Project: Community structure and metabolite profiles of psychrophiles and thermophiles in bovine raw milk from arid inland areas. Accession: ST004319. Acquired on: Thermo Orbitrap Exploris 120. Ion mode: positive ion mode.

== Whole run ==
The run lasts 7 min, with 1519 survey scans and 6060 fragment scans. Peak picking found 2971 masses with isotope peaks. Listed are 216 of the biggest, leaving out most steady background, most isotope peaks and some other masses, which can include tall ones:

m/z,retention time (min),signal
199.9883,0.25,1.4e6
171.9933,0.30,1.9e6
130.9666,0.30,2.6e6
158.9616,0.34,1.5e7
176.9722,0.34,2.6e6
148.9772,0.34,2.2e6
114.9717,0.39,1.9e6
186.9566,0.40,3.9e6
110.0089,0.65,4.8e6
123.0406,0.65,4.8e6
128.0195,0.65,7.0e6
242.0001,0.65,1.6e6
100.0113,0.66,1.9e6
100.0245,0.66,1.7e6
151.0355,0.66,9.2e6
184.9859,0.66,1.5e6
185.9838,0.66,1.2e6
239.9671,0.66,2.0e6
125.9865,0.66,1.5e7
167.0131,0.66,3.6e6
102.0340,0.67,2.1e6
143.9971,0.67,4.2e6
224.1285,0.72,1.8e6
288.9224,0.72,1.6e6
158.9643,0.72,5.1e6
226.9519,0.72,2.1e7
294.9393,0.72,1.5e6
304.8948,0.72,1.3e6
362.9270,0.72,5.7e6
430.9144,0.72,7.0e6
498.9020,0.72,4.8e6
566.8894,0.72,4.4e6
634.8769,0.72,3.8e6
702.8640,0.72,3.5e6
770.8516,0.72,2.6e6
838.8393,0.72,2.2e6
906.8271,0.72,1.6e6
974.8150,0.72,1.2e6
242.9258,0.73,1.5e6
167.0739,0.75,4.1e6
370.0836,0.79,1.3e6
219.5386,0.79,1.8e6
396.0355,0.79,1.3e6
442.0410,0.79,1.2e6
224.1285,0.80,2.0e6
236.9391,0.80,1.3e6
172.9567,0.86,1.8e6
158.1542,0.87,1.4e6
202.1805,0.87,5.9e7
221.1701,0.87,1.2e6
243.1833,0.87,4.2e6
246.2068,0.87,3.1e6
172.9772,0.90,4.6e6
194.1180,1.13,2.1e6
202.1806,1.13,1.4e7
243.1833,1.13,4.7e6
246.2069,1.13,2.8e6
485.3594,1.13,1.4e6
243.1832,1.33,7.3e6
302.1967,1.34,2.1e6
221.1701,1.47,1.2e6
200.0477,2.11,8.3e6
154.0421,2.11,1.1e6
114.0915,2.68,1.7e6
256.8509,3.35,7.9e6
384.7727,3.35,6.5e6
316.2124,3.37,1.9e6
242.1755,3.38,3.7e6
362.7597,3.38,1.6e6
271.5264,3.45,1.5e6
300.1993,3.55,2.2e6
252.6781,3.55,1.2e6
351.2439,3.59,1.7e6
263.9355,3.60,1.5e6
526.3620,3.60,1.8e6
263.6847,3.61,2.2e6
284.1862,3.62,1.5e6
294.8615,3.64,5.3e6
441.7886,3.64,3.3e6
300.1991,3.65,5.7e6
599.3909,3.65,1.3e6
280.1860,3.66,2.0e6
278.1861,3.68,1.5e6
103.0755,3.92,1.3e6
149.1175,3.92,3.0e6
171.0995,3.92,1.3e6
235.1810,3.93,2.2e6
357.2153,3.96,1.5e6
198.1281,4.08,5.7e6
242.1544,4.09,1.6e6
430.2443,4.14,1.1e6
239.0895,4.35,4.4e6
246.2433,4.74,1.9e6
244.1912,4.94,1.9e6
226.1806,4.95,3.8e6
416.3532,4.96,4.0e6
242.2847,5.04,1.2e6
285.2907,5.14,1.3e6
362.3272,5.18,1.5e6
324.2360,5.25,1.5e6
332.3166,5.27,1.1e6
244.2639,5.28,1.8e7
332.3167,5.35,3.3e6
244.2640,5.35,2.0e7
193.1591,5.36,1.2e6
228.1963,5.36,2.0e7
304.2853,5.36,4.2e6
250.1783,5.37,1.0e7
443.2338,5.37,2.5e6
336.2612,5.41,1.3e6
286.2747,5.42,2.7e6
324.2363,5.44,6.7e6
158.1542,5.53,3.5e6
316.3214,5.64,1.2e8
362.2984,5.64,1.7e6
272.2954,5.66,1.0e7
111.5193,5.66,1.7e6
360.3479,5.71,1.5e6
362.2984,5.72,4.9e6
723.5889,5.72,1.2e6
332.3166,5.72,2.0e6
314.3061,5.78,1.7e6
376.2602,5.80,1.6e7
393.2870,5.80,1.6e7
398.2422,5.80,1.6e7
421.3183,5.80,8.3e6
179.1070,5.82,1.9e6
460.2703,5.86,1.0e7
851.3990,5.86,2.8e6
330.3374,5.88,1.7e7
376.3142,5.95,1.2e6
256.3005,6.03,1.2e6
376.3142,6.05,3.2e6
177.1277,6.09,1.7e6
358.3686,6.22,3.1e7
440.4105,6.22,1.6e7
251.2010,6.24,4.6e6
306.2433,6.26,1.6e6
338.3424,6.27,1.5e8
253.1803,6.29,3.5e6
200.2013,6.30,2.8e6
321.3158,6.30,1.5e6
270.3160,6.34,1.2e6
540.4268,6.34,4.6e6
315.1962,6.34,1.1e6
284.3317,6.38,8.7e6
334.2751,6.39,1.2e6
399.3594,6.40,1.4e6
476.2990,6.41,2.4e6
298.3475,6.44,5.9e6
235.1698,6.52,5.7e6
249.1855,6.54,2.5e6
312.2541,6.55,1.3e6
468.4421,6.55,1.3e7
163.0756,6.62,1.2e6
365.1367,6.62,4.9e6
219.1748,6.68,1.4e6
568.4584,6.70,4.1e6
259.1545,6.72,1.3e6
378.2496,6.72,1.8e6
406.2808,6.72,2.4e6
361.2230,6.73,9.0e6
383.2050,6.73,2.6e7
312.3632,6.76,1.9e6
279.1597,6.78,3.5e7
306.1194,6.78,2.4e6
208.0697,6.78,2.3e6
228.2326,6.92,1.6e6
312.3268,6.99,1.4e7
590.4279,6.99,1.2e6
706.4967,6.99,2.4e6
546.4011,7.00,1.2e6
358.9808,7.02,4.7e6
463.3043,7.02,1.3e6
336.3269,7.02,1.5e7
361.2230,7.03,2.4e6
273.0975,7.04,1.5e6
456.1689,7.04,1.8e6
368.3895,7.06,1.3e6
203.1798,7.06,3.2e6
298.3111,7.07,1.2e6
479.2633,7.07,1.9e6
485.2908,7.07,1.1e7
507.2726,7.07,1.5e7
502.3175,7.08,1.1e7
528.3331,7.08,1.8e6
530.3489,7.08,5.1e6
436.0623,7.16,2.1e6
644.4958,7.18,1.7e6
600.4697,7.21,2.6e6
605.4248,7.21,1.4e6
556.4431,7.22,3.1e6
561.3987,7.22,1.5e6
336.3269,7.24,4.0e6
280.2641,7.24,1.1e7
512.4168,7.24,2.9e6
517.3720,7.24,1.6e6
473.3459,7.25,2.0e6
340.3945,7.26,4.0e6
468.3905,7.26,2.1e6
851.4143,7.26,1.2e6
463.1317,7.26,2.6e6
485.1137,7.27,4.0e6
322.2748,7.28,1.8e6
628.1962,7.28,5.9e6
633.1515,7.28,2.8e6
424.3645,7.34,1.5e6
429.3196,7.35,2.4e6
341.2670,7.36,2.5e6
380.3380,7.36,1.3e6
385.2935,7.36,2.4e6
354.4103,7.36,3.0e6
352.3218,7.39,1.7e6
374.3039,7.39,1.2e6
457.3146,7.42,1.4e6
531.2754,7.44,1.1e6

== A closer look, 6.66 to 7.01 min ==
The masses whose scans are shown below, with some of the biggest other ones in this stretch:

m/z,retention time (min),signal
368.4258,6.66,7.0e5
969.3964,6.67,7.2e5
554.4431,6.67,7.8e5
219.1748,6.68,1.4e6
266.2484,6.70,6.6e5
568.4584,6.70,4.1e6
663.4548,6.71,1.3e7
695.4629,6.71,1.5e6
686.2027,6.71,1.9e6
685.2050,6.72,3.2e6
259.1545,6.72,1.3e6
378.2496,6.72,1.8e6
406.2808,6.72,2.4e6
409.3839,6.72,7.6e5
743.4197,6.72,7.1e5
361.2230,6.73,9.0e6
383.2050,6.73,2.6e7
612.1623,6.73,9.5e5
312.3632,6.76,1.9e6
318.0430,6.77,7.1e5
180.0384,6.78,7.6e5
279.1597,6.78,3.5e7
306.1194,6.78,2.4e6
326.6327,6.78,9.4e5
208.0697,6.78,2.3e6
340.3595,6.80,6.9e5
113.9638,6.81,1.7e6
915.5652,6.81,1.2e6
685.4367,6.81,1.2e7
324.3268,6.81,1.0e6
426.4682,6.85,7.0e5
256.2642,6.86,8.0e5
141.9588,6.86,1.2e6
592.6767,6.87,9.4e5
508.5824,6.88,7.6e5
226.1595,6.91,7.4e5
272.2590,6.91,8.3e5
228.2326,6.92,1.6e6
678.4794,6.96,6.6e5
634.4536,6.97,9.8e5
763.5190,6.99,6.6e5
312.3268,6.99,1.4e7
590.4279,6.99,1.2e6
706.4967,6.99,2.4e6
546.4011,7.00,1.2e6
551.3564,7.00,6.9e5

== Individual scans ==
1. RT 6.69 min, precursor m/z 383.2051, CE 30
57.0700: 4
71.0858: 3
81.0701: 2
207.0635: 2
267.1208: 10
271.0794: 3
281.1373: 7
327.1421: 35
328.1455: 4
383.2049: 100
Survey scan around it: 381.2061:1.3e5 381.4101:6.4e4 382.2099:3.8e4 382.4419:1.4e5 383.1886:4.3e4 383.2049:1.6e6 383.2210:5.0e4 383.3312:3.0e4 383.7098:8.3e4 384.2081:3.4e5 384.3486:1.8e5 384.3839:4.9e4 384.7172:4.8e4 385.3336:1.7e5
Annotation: [M+Na]+ of C18H32O7, probably Tributyl citrate, CCCCOC(=O)CC(O)(CC(=O)OCCCC)C(=O)OCCCC. Class: Carboxylic acids and derivatives.
Possible structures for C18H32O7 [M+Na]+ (probability):
- Tributyl citrate, CCCCOC(=O)CC(O)(CC(=O)OCCCC)C(=O)OCCCC: 0.86
- tris(2-methylpropyl) 2-hydroxypropane-1,2,3-tricarboxylate, CC(C)COC(=O)CC(O)(CC(=O)OCC(C)C)C(=O)OCC(C)C: 0.06
- other: 0.08
Annotated peaks:
- 57.0700 C4H9+ (piece *CCCC)
- 71.0858 C5H11+
- 81.0701 C6H9+
- 207.0635 C9H12NaO4+
- 267.1208 C12H20NaO5+
- 271.0794 C10H16NaO7+
- 281.1373 C13H22NaO5+
- 327.1421 C14H24NaO7+ loss of C4H8
- 383.2049 precursor

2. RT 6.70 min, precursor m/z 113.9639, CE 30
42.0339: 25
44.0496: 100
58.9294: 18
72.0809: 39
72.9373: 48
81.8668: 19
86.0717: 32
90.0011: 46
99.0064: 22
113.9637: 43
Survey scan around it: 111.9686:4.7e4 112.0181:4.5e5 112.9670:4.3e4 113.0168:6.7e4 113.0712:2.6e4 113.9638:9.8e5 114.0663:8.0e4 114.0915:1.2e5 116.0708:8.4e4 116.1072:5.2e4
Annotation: Unassigned.

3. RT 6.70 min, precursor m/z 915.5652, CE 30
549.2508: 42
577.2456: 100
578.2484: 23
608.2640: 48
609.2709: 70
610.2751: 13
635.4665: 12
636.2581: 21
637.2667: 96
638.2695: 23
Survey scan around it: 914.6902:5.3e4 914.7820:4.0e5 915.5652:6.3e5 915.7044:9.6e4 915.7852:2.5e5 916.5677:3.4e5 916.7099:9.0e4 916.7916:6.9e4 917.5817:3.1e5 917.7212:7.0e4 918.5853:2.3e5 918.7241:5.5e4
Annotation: Tentative composition C56H75N4O7+. The spectrum may be mixed.
Annotated peaks:
- 549.2508 C33H33N4O4+
- 577.2456 C34H33N4O5+
- 609.2709 C35H37N4O6+
- 636.2581 C36H36N4O7+•
- 637.2667 C36H37N4O7+

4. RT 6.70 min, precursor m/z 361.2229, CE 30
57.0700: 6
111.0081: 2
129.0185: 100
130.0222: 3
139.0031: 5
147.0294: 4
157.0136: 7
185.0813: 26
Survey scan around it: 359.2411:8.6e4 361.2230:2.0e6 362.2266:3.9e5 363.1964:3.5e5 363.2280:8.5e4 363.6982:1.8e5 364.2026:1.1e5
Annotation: Elutes with scan 1, and the two masses fit one molecule, C18H32O7, as [M+Na]+ there and [M+H]+ here. C18H32O7, seen as [M+H]+. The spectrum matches Tributyl citrate, CCCCOC(=O)CC(O)(CC(=O)OCCCC)C(=O)OCCCC (MSI level 2). Belongs to Carboxylic acids and derivatives.
Annotated peaks:
- 57.0700 C4H9+ (piece *CCCC)
- 111.0081 C5H3O3+
- 129.0185 C5H5O4+
- 157.0136 C6H5O5+
- 185.0813 C9H13O4+

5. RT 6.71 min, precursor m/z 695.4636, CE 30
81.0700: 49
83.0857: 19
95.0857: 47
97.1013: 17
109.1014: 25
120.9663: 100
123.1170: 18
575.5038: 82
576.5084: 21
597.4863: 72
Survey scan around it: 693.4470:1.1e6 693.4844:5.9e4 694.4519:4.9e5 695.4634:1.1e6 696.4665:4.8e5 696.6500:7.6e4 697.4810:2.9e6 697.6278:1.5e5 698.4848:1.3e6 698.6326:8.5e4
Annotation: Composition C37H69NaO8P+; not identified further. Class: Glycerophospholipids.
Annotated peaks:
- 81.0700 C6H9+
- 83.0857 C6H11+
- 95.0857 C7H11+
- 97.1013 C7H13+
- 109.1014 C8H13+
- 123.1170 C9H15+
- 575.5038 C35H68NaO4+
- 597.4863 C37H66NaO4+ loss of H3PO4

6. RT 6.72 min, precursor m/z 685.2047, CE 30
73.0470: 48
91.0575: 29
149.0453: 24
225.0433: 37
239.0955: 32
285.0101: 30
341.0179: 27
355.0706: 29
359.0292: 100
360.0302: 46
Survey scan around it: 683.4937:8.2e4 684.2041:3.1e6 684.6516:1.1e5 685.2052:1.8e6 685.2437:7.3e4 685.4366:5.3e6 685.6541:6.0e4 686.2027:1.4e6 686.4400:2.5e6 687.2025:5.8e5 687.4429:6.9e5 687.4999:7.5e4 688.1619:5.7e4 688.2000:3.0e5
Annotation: Likely siloxane background ion. The spectrum may be mixed.

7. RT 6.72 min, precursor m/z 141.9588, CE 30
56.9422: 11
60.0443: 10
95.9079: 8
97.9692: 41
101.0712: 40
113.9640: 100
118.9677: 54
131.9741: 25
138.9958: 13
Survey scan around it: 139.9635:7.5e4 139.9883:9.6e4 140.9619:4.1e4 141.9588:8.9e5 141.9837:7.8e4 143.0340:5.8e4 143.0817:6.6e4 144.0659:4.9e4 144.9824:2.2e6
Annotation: Likely inorganic or metal-containing ion.

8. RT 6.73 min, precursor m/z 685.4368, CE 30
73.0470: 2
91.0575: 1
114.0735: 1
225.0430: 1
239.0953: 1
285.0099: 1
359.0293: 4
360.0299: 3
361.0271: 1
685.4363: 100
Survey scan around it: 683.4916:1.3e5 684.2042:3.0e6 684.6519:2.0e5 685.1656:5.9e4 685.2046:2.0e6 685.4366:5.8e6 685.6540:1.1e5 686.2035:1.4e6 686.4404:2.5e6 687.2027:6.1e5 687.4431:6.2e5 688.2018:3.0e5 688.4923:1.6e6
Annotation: Likely siloxane background ion.

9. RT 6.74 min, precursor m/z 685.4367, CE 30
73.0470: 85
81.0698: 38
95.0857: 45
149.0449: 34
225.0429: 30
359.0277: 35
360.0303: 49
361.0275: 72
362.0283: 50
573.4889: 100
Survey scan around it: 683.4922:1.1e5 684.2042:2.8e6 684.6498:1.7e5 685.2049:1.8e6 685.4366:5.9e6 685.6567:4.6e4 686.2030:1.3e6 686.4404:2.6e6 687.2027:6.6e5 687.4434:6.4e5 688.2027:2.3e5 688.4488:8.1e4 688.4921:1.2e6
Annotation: Likely siloxane background ion. A better scan would help confirm this.

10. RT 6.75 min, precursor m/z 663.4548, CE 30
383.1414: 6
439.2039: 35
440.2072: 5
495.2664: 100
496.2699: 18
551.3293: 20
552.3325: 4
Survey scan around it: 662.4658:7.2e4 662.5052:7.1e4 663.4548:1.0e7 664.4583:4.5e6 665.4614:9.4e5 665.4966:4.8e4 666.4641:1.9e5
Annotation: [M+H]+ of C42H63O4P, probably Tris(2,4-di-tert-butylphenyl)phosphate, CC(C)(C)c1ccc(OP(=O)(Oc2ccc(C(C)(C)C)cc2C(C)(C)C)Oc2ccc(C(C)(C)C)cc2C(C)(C)C)c(C(C)(C)C)c1. Class: Organic phosphoric acids and derivatives.
Possible structures for C42H63O4P [M+H]+ (probability):
- Tris(2,4-di-tert-butylphenyl)phosphate, CC(C)(C)c1ccc(OP(=O)(Oc2ccc(C(C)(C)C)cc2C(C)(C)C)Oc2ccc(C(C)(C)C)cc2C(C)(C)C)c(C(C)(C)C)c1: 0.83
- other: 0.17
Annotated peaks:
- 383.1414 C22H24O4P+
- 439.2039 C26H32O4P+
- 495.2664 C30H40O4P+
- 551.3293 C34H48O4P+

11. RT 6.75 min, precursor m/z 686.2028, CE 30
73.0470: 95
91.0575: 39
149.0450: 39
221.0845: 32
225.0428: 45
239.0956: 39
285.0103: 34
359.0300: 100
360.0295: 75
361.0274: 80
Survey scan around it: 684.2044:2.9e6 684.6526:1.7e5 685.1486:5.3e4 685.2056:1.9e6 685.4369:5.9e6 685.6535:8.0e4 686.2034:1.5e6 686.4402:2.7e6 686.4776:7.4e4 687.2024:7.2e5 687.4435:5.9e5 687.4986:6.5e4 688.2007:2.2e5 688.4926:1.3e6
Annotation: Likely siloxane background ion. The spectrum may be mixed.

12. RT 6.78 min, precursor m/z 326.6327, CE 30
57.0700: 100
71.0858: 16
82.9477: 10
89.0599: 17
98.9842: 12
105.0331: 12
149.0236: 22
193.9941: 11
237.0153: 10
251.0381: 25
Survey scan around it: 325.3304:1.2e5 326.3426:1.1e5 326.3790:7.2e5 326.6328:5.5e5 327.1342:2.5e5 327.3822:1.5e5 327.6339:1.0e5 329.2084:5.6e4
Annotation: Likely multiply charged ion. This ion alone may not settle the call. The spectrum may be mixed.

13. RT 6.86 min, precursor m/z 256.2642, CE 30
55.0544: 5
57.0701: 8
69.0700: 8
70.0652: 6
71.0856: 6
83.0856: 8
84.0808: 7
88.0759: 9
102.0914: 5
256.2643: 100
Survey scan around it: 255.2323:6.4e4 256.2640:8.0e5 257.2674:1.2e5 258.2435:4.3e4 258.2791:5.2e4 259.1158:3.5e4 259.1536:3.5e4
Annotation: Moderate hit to Palmitamide, CCCCCCCCCCCCCCCC(N)=O; C16H33NO as [M+H]+. The formula is firmer than the structure. Chain isomers are possible. Compound class: Fatty Acyls.
Annotated peaks:
- 55.0544 C4H7+
- 57.0701 C4H9+
- 69.0700 C5H9+
- 71.0856 C5H11+
- 83.0856 C6H11+
- 88.0759 C4H10NO+
- 102.0914 C5H12NO+
- 256.2643 precursor

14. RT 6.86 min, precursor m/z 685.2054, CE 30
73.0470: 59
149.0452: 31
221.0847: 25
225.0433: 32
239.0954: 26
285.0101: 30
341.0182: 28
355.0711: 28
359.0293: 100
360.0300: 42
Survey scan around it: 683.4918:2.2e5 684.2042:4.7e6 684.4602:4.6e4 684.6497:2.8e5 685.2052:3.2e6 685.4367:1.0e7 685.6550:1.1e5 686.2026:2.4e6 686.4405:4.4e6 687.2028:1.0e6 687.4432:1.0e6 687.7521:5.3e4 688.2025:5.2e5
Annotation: Likely siloxane background ion. The spectrum may be mixed.

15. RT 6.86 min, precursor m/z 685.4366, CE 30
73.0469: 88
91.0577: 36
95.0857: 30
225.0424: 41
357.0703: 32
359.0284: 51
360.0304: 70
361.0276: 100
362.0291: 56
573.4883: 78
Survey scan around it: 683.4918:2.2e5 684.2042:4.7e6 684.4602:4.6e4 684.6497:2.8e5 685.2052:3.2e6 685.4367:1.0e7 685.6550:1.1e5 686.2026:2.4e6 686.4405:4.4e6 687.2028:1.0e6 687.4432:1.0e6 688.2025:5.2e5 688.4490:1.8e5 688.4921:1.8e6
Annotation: Likely siloxane background ion. A better scan would help confirm this.

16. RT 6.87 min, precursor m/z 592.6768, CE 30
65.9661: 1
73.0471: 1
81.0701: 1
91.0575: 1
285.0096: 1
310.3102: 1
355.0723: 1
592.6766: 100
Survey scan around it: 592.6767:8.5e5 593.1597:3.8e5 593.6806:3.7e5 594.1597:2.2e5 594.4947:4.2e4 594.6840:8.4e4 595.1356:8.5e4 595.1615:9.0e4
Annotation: Likely siloxane background ion. A better scan would help confirm this.

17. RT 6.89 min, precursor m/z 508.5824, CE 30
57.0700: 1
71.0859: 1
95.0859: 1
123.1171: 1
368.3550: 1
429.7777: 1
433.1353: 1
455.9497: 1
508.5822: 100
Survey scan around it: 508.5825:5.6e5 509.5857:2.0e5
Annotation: Tentative composition C35H74N+.

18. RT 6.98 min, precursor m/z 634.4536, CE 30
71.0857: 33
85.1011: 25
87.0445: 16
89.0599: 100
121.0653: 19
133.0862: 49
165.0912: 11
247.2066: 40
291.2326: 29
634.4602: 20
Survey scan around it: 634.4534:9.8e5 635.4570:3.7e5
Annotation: Formula C33H60O10, ion [M+NH4]+. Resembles Nonoxynol-9 (CCCCCCCCCc1ccc(OCCOCCOCCOCCOCCOCCOCCOCCOCCO)cc1) but not peak for peak; possibly an isomer. Class: Benzenoids > Phenol ethers.
Annotated peaks:
- 71.0857 C5H11+
- 85.1011 C6H13+
- 87.0445 C4H7O2+
- 89.0599 C4H9O2+
- 121.0653 C8H9O+
- 133.0862 C6H13O3+
- 165.0912 C10H13O2+
- 247.2066 C17H27O+
- 291.2326 C19H31O2+
- 634.4602 precursor

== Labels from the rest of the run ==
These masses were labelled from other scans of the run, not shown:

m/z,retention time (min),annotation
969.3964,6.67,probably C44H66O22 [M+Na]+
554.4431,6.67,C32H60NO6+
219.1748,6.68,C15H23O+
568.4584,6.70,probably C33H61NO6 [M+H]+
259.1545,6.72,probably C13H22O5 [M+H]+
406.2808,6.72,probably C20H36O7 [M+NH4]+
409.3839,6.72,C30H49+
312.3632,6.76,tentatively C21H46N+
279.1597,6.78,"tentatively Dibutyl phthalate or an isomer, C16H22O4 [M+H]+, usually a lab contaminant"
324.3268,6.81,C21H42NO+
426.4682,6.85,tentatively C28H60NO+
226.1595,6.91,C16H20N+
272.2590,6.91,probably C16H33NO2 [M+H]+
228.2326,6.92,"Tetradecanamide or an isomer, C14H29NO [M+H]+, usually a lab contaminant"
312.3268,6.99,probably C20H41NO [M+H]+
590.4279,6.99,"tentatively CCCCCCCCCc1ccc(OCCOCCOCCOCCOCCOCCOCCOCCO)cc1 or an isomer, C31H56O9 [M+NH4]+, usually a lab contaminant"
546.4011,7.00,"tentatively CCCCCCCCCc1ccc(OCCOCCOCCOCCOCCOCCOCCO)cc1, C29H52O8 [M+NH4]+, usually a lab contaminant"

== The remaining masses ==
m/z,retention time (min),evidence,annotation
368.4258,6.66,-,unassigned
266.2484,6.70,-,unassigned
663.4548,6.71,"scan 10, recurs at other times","likely Tris(2,4-di-tert-butylphenyl)phosphate, C42H63O4P [M+H]+, usually a lab contaminant (perhaps background, or a peak's tail)"
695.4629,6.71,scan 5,C37H69NaO8P+
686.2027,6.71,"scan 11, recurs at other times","probably a siloxane background ion (perhaps background, or a peak's tail)"
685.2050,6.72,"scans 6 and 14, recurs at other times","probably a siloxane background ion (perhaps background, or a peak's tail)"
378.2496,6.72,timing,"probably [M+NH4]+ of the molecule that gives 383.2050 (likely Tributyl citrate), usually a lab contaminant"
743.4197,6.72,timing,"probably [2M+Na]+ of the molecule that gives 383.2050 (likely Tributyl citrate), usually a lab contaminant"
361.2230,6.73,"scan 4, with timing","probably [M+H]+ of the molecule that gives 383.2050 (likely Tributyl citrate), usually a lab contaminant"
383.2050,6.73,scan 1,"likely Tributyl citrate, C18H32O7 [M+Na]+, usually a lab contaminant"
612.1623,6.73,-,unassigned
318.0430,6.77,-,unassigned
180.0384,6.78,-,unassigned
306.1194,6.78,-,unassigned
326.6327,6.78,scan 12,probably a multiply charged ion
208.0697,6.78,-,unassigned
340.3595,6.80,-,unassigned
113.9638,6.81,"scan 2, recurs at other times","unassigned (perhaps background, or a peak's tail)"
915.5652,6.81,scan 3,tentatively C56H75N4O7+ (the spectrum may be mixed)
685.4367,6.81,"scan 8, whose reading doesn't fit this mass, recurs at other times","unassigned (perhaps background, or a peak's tail)"
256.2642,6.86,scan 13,"tentatively Palmitamide or an isomer, C16H33NO [M+H]+, usually a lab contaminant"
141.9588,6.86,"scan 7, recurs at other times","probably an inorganic or metal-containing ion (perhaps background, or a peak's tail)"
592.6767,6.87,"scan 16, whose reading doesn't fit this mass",unassigned
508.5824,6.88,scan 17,tentatively C35H74N+
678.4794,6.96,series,"likely a PEG-type polymer or detergent, in a series 44.026 Da apart in neutral mass"
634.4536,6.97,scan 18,"tentatively Nonoxynol-9 or an isomer, C33H60O10 [M+NH4]+, usually a lab contaminant"
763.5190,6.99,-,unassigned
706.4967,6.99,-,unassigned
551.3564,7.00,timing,"probably [M+Na]+ of the molecule that gives 546.4011 (tentatively CCCCCCCCCc1ccc(OCCOCCOCCOCCOCCOCCOCCO)cc1), usually a lab contaminant"

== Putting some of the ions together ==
- At 6.73 min, 4 masses probably come from one molecule, likely Tributyl citrate (C18H32O7), usually a lab contaminant: 383.2050 [M+Na]+, 361.2230 [M+H]+, 378.2496 [M+NH4]+ and 743.4197 [2M+Na]+.
- At 7.00 min, 2 masses probably come from one molecule, tentatively CCCCCCCCCc1ccc(OCCOCCOCCOCCOCCOCCOCCO)cc1 (C29H52O8), usually a lab contaminant: 546.4011 [M+NH4]+ and 551.3564 [M+Na]+.